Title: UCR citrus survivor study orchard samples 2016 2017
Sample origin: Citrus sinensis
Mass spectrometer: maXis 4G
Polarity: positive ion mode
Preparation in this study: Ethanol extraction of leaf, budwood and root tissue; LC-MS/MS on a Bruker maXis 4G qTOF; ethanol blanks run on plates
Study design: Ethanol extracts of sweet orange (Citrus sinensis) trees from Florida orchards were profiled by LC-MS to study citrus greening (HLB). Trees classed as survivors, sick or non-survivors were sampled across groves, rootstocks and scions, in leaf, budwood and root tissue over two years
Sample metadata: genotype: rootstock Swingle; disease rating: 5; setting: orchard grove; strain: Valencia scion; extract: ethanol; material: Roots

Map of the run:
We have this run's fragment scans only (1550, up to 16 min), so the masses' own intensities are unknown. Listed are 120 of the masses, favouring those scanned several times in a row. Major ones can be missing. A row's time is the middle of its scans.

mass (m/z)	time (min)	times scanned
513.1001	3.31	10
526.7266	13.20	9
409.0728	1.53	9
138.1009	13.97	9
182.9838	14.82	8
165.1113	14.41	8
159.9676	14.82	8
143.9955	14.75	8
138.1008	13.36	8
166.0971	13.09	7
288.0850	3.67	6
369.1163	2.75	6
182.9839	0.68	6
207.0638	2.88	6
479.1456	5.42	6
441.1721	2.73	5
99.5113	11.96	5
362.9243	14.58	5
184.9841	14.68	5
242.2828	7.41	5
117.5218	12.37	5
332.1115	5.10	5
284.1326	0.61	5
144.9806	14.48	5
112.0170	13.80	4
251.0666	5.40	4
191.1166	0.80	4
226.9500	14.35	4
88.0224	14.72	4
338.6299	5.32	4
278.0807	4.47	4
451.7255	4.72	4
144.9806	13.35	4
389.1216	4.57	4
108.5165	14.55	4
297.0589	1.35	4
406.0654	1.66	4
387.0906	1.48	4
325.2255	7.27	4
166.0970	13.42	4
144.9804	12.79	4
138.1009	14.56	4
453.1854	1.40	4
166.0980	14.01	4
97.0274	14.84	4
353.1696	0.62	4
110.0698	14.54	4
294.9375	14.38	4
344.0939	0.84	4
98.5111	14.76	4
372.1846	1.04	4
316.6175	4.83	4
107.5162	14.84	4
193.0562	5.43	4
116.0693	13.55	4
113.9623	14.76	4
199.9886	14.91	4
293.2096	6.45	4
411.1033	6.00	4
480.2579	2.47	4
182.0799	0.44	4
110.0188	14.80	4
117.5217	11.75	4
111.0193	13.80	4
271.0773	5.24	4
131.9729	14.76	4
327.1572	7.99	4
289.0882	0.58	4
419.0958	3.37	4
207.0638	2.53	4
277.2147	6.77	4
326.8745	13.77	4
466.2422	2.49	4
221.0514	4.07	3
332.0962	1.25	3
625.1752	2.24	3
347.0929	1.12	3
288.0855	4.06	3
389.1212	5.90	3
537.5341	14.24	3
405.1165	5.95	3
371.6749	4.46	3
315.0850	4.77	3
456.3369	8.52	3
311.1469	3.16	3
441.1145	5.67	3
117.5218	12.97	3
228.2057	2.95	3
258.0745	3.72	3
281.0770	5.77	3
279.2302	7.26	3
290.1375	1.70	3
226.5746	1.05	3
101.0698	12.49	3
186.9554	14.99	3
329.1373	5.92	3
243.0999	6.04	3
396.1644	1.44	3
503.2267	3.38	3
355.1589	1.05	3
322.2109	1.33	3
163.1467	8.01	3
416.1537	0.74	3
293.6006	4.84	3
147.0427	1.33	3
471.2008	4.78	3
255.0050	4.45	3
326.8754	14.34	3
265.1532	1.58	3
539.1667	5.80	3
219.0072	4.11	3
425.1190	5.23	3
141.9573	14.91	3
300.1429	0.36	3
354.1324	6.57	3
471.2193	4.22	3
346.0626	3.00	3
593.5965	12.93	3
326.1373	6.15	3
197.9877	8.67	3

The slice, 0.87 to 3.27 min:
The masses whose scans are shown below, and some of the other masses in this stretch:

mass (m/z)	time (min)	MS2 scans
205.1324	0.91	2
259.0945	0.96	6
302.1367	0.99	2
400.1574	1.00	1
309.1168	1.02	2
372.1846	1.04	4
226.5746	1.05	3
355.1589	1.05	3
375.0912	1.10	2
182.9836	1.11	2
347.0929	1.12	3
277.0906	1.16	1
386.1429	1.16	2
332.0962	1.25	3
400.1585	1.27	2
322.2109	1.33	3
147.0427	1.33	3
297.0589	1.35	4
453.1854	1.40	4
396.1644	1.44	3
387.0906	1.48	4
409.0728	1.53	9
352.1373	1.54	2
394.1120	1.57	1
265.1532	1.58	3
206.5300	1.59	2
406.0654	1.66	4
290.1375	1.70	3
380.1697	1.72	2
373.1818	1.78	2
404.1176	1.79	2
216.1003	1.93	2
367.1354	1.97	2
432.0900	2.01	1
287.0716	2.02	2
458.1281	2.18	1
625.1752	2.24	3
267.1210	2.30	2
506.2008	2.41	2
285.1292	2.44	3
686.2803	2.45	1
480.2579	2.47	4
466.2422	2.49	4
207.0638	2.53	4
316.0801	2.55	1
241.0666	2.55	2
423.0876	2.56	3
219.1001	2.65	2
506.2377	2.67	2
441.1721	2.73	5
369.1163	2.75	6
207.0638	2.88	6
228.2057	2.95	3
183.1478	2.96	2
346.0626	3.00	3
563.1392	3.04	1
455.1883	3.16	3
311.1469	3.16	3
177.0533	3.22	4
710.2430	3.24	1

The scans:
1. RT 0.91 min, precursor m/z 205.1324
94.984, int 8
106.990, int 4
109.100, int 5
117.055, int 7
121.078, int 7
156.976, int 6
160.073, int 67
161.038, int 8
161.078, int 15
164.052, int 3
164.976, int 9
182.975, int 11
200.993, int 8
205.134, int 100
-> C12H17N2O+; most likely C12H16N2O as [M+H]+. No structure assigned. This scan alone may not settle the call. (p = 0.91).
Ranked candidates for C12H16N2O [M+H]+: Bufotenine, CN(C)CCc1c[nH]c2ccc(O)cc12: 0.26 | Psilocin, CN(C)CCc1c[nH]c2cccc(O)c12: 0.08 | none of these: 0.66
Peak assignments: 205.134: C12H17N2O+ precursor | 160.073: C10H10NO+ (C2H7N lost) | 109.100: C8H13+ (C4H4N2O lost)

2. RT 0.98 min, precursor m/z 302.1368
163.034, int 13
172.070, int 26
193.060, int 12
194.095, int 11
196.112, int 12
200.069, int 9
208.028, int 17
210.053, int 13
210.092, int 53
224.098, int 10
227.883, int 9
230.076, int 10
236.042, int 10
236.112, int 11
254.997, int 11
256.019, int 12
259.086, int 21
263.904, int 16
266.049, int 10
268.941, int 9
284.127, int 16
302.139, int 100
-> Tentative composition C17H20NO4+.

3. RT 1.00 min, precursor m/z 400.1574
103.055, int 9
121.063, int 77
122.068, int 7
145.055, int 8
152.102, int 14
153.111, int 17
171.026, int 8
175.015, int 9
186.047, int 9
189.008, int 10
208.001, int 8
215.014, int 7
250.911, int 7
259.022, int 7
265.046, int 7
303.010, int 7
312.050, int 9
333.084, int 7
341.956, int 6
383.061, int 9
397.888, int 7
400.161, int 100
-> C18H26NO9+; most likely C18H25NO9 as [M+H]+. No structure assigned. This scan alone may not settle the call. (p = 0.88).
Ranked candidates for C18H25NO9 [M+H]+: CNCCc1ccc(OC2OC(COC(=O)CC(=O)O)C(O)C(O)C2O)cc1 (in silico): 0.18 | none of these: 0.82
Peak assignments: 400.161: C18H26NO9+ precursor | 171.026: C7H7O5+ | 121.063: C8H9O+ | 103.055: C8H7+

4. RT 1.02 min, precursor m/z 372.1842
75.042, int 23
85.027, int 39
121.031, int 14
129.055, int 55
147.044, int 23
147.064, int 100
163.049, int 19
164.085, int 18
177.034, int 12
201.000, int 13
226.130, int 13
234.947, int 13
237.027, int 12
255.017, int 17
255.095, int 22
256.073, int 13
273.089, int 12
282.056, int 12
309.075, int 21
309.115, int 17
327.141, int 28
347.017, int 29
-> The ion is C14H30NO10+. This scan alone may not settle the call. Some main peaks are unassigned, so the spectrum may be mixed.

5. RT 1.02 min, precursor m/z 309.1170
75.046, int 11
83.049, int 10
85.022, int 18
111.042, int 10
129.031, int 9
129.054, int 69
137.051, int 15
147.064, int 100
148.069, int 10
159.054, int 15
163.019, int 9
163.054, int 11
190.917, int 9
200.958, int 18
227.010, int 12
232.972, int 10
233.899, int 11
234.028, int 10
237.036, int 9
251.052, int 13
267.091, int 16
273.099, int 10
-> C12H21O9+; most likely C12H20O9 as [M+H]+. No structure assigned. (p = 0.83).
Ranked candidates for C12H20O9 [M+H]+: OCC1OC(OC2C3COC2C(O)CO3)C(O)C(O)C1O: 0.14 | CC1(C(=O)O)OC1CCOC1OC(CO)C(O)C(O)C1O: 0.05 | O=C(O)C1CCC(OC2OC(CO)C(O)C(O)C2O)CO1: 0.03 | none of these: 0.78
Peak assignments: 147.064: C6H11O4+ | 129.054: C6H9O3+ | 111.042: C6H7O2+ | 83.049: C5H7O+

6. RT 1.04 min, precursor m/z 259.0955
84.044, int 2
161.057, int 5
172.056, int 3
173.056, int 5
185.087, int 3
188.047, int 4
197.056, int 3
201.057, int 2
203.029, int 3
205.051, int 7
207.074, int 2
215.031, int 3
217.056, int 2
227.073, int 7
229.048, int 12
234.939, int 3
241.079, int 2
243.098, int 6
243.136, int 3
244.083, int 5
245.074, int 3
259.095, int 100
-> Tentative composition C15H15O4+.

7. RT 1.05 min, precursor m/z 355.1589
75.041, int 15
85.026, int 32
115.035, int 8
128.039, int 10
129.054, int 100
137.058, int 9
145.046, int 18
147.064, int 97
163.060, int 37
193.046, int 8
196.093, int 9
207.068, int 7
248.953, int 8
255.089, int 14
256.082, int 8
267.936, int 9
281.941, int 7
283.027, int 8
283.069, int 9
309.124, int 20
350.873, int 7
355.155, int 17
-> Tentative composition C14H27O10+. This scan alone may not settle the call. (p = 0.80).
Ranked candidates for C14H26O10 [M+H]+: Ethyl rutinoside, CCOC1OC(COC2OC(C)C(O)C(O)C2O)C(O)C(O)C1O: 0.11 | CCCOC1OC(CO)C(O)C(O)C1OC1OCC(O)C(O)C1O: 0.03 | CCOC1OC(CO)C(O)CC1OC1OC(CO)C(O)C(O)C1O: 0.03 | none of these: 0.83
Peak assignments: 355.155: C14H27O10+ precursor | 163.060: C6H11O5+ | 147.064: C6H11O4+ | 137.058: C8H9O2+ | 129.054: C6H9O3+

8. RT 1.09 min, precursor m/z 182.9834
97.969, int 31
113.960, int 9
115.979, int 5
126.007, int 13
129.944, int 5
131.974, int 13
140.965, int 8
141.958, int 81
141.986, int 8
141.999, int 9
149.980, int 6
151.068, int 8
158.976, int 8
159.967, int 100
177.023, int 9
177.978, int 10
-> Likely inorganic or metal-containing ion. (p = 0.80)

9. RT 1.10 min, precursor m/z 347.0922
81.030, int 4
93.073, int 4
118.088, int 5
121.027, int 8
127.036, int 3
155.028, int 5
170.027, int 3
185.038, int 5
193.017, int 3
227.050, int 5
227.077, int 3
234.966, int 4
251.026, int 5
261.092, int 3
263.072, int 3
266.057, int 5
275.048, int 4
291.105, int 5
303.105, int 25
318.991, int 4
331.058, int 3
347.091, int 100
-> Tentative composition C12H20NaO10+. This scan alone may not settle the call. (p = 0.71).
Peak assignments: 347.091: C12H20NaO10+ precursor | 331.058: C11H16NaO10+ (CH4 lost) | 303.105: C11H20NaO8+ (CO2 lost) | 261.092: C9H18NaO7+ (C3H2O3 lost) | 227.050: C8H12NaO6+ | 127.036: C4H8NaO3+ | 81.030: C3H6NaO+

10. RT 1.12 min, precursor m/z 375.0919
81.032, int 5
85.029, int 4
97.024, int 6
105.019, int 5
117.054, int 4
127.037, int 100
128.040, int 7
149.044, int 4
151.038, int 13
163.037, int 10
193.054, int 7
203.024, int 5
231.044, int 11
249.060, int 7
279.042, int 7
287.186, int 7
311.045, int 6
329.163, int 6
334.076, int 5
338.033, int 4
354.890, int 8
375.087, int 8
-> Tentative composition C15H19O11+. (p = 0.58).
Peak assignments: 375.087: C15H19O11+ precursor | 249.060: C9H13O8+ | 163.037: C9H7O3+ | 151.038: C8H7O3+ | 149.044: C5H9O5+ | 127.037: C6H7O3+ | 105.019: C3H5O4+ | 85.029: C4H5O2+ | 81.032: C5H5O+

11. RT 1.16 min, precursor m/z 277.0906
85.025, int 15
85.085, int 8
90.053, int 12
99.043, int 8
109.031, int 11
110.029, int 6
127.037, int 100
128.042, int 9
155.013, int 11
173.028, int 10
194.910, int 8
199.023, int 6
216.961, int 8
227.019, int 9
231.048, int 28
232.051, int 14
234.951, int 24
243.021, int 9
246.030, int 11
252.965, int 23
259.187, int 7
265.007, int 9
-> Tentative composition C11H17O8+. (p = 0.58).
Peak assignments: 231.048: C9H11O7+ (C2H6O lost) | 199.023: C8H7O6+ | 127.037: C6H7O3+ | 99.043: C5H7O2+

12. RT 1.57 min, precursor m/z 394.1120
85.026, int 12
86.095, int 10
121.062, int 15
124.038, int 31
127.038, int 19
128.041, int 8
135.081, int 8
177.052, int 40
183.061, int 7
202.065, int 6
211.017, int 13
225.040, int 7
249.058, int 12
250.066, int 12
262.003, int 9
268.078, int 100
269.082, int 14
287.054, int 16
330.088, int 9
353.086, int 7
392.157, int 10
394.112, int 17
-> C18H20NO9+; most likely C18H19NO9 as [M+H]+. No structure assigned. This scan alone may not settle the call. (p = 0.84).
Ranked candidates for C18H19NO9 [M+H]+: Cc1occc(=O)c1OC1OC(COC(=O)c2cccnc2)C(O)C(O)C1O (in silico): 0.18 | none of these: 0.82
Peak assignments: 394.112: C18H20NO9+ precursor | 353.086: C16H17O9+ (C2H3N lost) | 287.054: C15H11O6+ | 249.058: C9H13O8+ | 225.040: C10H9O6+ | 202.065: C15H8N+ | 177.052: C10H9O3+ | 127.038: C6H7O3+ | 124.038: C6H6NO2+ | 86.095: C5H12N+

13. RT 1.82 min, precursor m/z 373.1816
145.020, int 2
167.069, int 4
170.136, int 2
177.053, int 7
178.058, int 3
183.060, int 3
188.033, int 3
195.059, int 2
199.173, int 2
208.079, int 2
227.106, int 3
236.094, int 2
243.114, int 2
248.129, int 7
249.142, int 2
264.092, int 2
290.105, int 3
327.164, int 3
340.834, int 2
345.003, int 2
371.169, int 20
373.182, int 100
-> Tentative composition C16H30NaO8+. This ion alone may not settle the call.

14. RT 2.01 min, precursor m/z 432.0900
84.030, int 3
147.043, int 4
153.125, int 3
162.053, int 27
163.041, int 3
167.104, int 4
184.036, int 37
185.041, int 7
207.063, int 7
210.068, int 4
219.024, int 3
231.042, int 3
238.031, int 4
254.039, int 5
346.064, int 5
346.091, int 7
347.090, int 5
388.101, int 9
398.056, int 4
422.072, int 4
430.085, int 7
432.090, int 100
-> C18H19NNaO10+; most likely C18H19NO10 as [M+Na]+. No structure assigned. This ion alone may not settle the call. (p = 0.70).
Peak assignments: 432.090: C18H19NNaO10+ precursor | 388.101: C17H19NNaO8+ (CO2 lost) | 254.039: C12H9NNaO4+ | 238.031: C8H9NNaO6+ | 184.036: C9H7NNaO2+ | 162.053: C9H8NO2+ | 147.043: C9H7O2+

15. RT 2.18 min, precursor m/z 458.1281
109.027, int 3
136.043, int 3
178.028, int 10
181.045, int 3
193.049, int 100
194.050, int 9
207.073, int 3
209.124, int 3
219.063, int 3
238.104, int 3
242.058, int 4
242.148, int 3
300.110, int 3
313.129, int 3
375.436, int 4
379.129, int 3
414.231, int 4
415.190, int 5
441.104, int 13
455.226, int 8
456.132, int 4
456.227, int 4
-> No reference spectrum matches. No confident formula. Neutral losses: NH3 to 441.104.

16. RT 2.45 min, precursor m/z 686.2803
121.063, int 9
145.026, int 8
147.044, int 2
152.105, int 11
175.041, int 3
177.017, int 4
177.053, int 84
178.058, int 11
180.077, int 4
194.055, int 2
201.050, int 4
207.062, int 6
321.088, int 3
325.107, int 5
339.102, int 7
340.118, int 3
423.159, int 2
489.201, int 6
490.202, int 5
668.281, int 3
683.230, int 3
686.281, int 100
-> C35H44NO13+; most likely C35H43NO13 as [M+H]+. No structure assigned. (p = 0.74).
Peak assignments: 686.281: C35H44NO13+ precursor | 489.201: C33H29O4+ | 325.107: C19H17O5+ | 177.053: C10H9O3+ | 177.017: C9H5O4+ | 152.105: C9H14NO+ | 145.026: C9H5O2+ | 121.063: C8H9O+

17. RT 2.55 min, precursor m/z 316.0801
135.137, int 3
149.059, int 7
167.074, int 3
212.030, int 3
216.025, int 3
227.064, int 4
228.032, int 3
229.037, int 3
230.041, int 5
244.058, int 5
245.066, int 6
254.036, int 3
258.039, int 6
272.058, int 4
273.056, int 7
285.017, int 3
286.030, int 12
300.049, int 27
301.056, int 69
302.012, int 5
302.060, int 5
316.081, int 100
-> C16H14NO6+; most likely C16H13NO6 as [M+H]+. No structure assigned. (p = 0.77).
Peak assignments: 316.081: C16H14NO6+ precursor | 300.049: C15H10NO6+ (CH4 lost) | 286.030: C14H8NO6+ (C2H6 lost) | 258.039: C13H8NO5+ (C3H6O lost) | 244.058: C13H10NO4+ (C3H4O2 lost) | 230.041: C12H8NO4+ (C4H6O2 lost) | 149.059: C9H9O2+

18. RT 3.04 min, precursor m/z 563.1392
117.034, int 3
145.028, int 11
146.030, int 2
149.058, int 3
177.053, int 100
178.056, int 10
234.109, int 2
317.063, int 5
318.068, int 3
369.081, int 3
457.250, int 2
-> Tentative composition C26H27O14+. (p = 0.82).
Ranked candidates for C26H26O14 [M+H]+: COc1cc(C=CC(=O)OC(C(=O)O)C(O)C(OC(=O)C=Cc2ccc(O)c(OC)c2)C(O)C(=O)O)ccc1O: 0.26 | COc1cc(C=CC(=O)OC(C(=O)O)C(O)C(O)C(OC(=O)C=Cc2ccc(O)c(OC)c2)C(=O)O)ccc1O (in silico): 0.09 | none of these: 0.65
Peak assignments: 317.063: C16H13O7+ | 177.053: C10H9O3+ | 145.028: C9H5O2+

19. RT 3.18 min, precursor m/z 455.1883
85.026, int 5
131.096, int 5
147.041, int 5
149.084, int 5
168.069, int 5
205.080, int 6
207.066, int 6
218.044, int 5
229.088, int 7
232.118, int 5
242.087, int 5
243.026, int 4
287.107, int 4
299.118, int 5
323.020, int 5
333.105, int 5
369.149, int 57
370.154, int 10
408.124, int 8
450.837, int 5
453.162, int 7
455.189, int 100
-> C20H32NaO10+; most likely C20H32O10 as [M+Na]+. No structure assigned. This scan alone may not settle the call. (p = 0.79).
Peak assignments: 455.189: C20H32NaO10+ precursor | 287.107: C11H20NaO7+ | 207.066: C11H11O4+ | 147.041: C7H8NaO2+

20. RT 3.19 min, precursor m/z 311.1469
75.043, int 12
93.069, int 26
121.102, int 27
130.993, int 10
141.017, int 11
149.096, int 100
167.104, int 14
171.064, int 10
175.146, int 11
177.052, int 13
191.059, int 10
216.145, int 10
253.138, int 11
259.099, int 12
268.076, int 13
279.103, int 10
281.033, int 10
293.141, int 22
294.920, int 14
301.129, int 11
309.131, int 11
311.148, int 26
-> Tentative composition C16H23O6+. (p = 0.87).
Peak assignments: 311.148: C16H23O6+ precursor | 177.052: C10H9O3+ | 175.146: C13H19+ | 171.064: C8H11O4+ | 167.104: C10H15O2+ | 149.096: C10H13O+ | 141.017: C6H5O4+ | 121.102: C9H13+ | 93.069: C7H9+ | 75.043: C3H7O2+

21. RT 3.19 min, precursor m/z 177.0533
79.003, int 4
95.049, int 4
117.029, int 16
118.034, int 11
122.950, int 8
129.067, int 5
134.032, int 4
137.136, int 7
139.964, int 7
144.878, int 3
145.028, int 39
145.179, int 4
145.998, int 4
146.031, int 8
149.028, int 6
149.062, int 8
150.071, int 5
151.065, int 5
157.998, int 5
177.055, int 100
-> The ion is C10H9O3+. May be an in-source fragment.

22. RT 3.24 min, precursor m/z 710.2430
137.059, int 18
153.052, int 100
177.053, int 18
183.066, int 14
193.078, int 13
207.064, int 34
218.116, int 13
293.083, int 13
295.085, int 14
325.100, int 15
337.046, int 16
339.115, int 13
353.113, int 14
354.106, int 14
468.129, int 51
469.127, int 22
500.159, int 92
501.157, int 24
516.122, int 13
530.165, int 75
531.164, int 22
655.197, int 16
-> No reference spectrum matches. Formula candidates: C36H40NO14+ 0.13.

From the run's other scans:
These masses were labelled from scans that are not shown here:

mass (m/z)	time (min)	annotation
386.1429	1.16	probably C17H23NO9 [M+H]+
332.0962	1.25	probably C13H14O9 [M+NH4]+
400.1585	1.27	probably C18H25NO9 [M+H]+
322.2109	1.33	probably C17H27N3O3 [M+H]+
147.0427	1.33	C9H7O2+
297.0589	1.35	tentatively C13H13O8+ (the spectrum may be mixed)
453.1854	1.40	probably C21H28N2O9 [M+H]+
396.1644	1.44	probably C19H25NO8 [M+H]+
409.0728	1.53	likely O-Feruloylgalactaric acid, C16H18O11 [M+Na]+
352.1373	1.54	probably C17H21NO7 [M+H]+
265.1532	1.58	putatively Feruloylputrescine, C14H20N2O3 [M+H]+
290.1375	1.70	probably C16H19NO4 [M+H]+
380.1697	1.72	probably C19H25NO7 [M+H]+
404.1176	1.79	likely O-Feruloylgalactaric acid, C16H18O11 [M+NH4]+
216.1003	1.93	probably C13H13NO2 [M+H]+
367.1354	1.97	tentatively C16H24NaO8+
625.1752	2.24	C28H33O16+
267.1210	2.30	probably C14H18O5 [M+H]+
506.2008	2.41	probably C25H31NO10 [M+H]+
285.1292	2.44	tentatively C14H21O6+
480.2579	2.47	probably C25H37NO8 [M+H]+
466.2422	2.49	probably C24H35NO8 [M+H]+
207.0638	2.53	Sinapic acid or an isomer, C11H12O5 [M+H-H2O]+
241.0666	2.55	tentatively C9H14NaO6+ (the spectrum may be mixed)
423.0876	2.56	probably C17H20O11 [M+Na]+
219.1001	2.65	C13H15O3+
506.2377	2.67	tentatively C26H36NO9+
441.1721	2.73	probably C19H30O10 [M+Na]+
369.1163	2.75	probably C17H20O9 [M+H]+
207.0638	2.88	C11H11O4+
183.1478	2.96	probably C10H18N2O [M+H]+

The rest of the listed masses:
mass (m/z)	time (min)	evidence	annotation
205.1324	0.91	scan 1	probably C12H16N2O [M+H]+
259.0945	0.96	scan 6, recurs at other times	tentatively C15H15O4+ (perhaps background, or a peak's tail)
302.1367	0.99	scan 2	tentatively C17H20NO4+
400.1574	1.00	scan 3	probably C18H25NO9 [M+H]+
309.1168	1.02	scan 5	probably C12H20O9 [M+H]+
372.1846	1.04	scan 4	probably C14H30NO10+ (the spectrum may be mixed)
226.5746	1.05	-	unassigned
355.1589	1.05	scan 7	tentatively C14H27O10+
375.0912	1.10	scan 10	tentatively C15H19O11+
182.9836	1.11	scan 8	probably an inorganic or metal-containing ion
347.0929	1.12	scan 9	tentatively C12H20NaO10+
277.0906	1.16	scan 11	tentatively C11H17O8+
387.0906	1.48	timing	probably [M+H]+ of the molecule that gives 409.0728 (likely O-Feruloylgalactaric acid)
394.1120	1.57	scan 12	probably C18H19NO9 [M+H]+
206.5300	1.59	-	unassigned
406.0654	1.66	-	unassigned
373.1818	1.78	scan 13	tentatively C16H30NaO8+
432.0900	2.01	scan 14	probably C18H19NO10 [M+Na]+
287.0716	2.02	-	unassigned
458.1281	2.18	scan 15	unassigned
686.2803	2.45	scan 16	probably C35H43NO13 [M+H]+
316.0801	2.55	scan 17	probably C16H13NO6 [M+H]+
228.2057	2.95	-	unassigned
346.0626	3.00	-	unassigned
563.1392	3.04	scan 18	tentatively C26H27O14+
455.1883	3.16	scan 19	probably C20H32O10 [M+Na]+
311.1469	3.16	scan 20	tentatively C16H23O6+
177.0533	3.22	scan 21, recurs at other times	probably C10H9O3+ (perhaps background, or a peak's tail)
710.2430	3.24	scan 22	unassigned

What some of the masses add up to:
- At 1.53 min, 2 masses probably come from one molecule, likely O-Feruloylgalactaric acid (C16H18O11): 409.0728 [M+Na]+ and 387.0906 [M+H]+.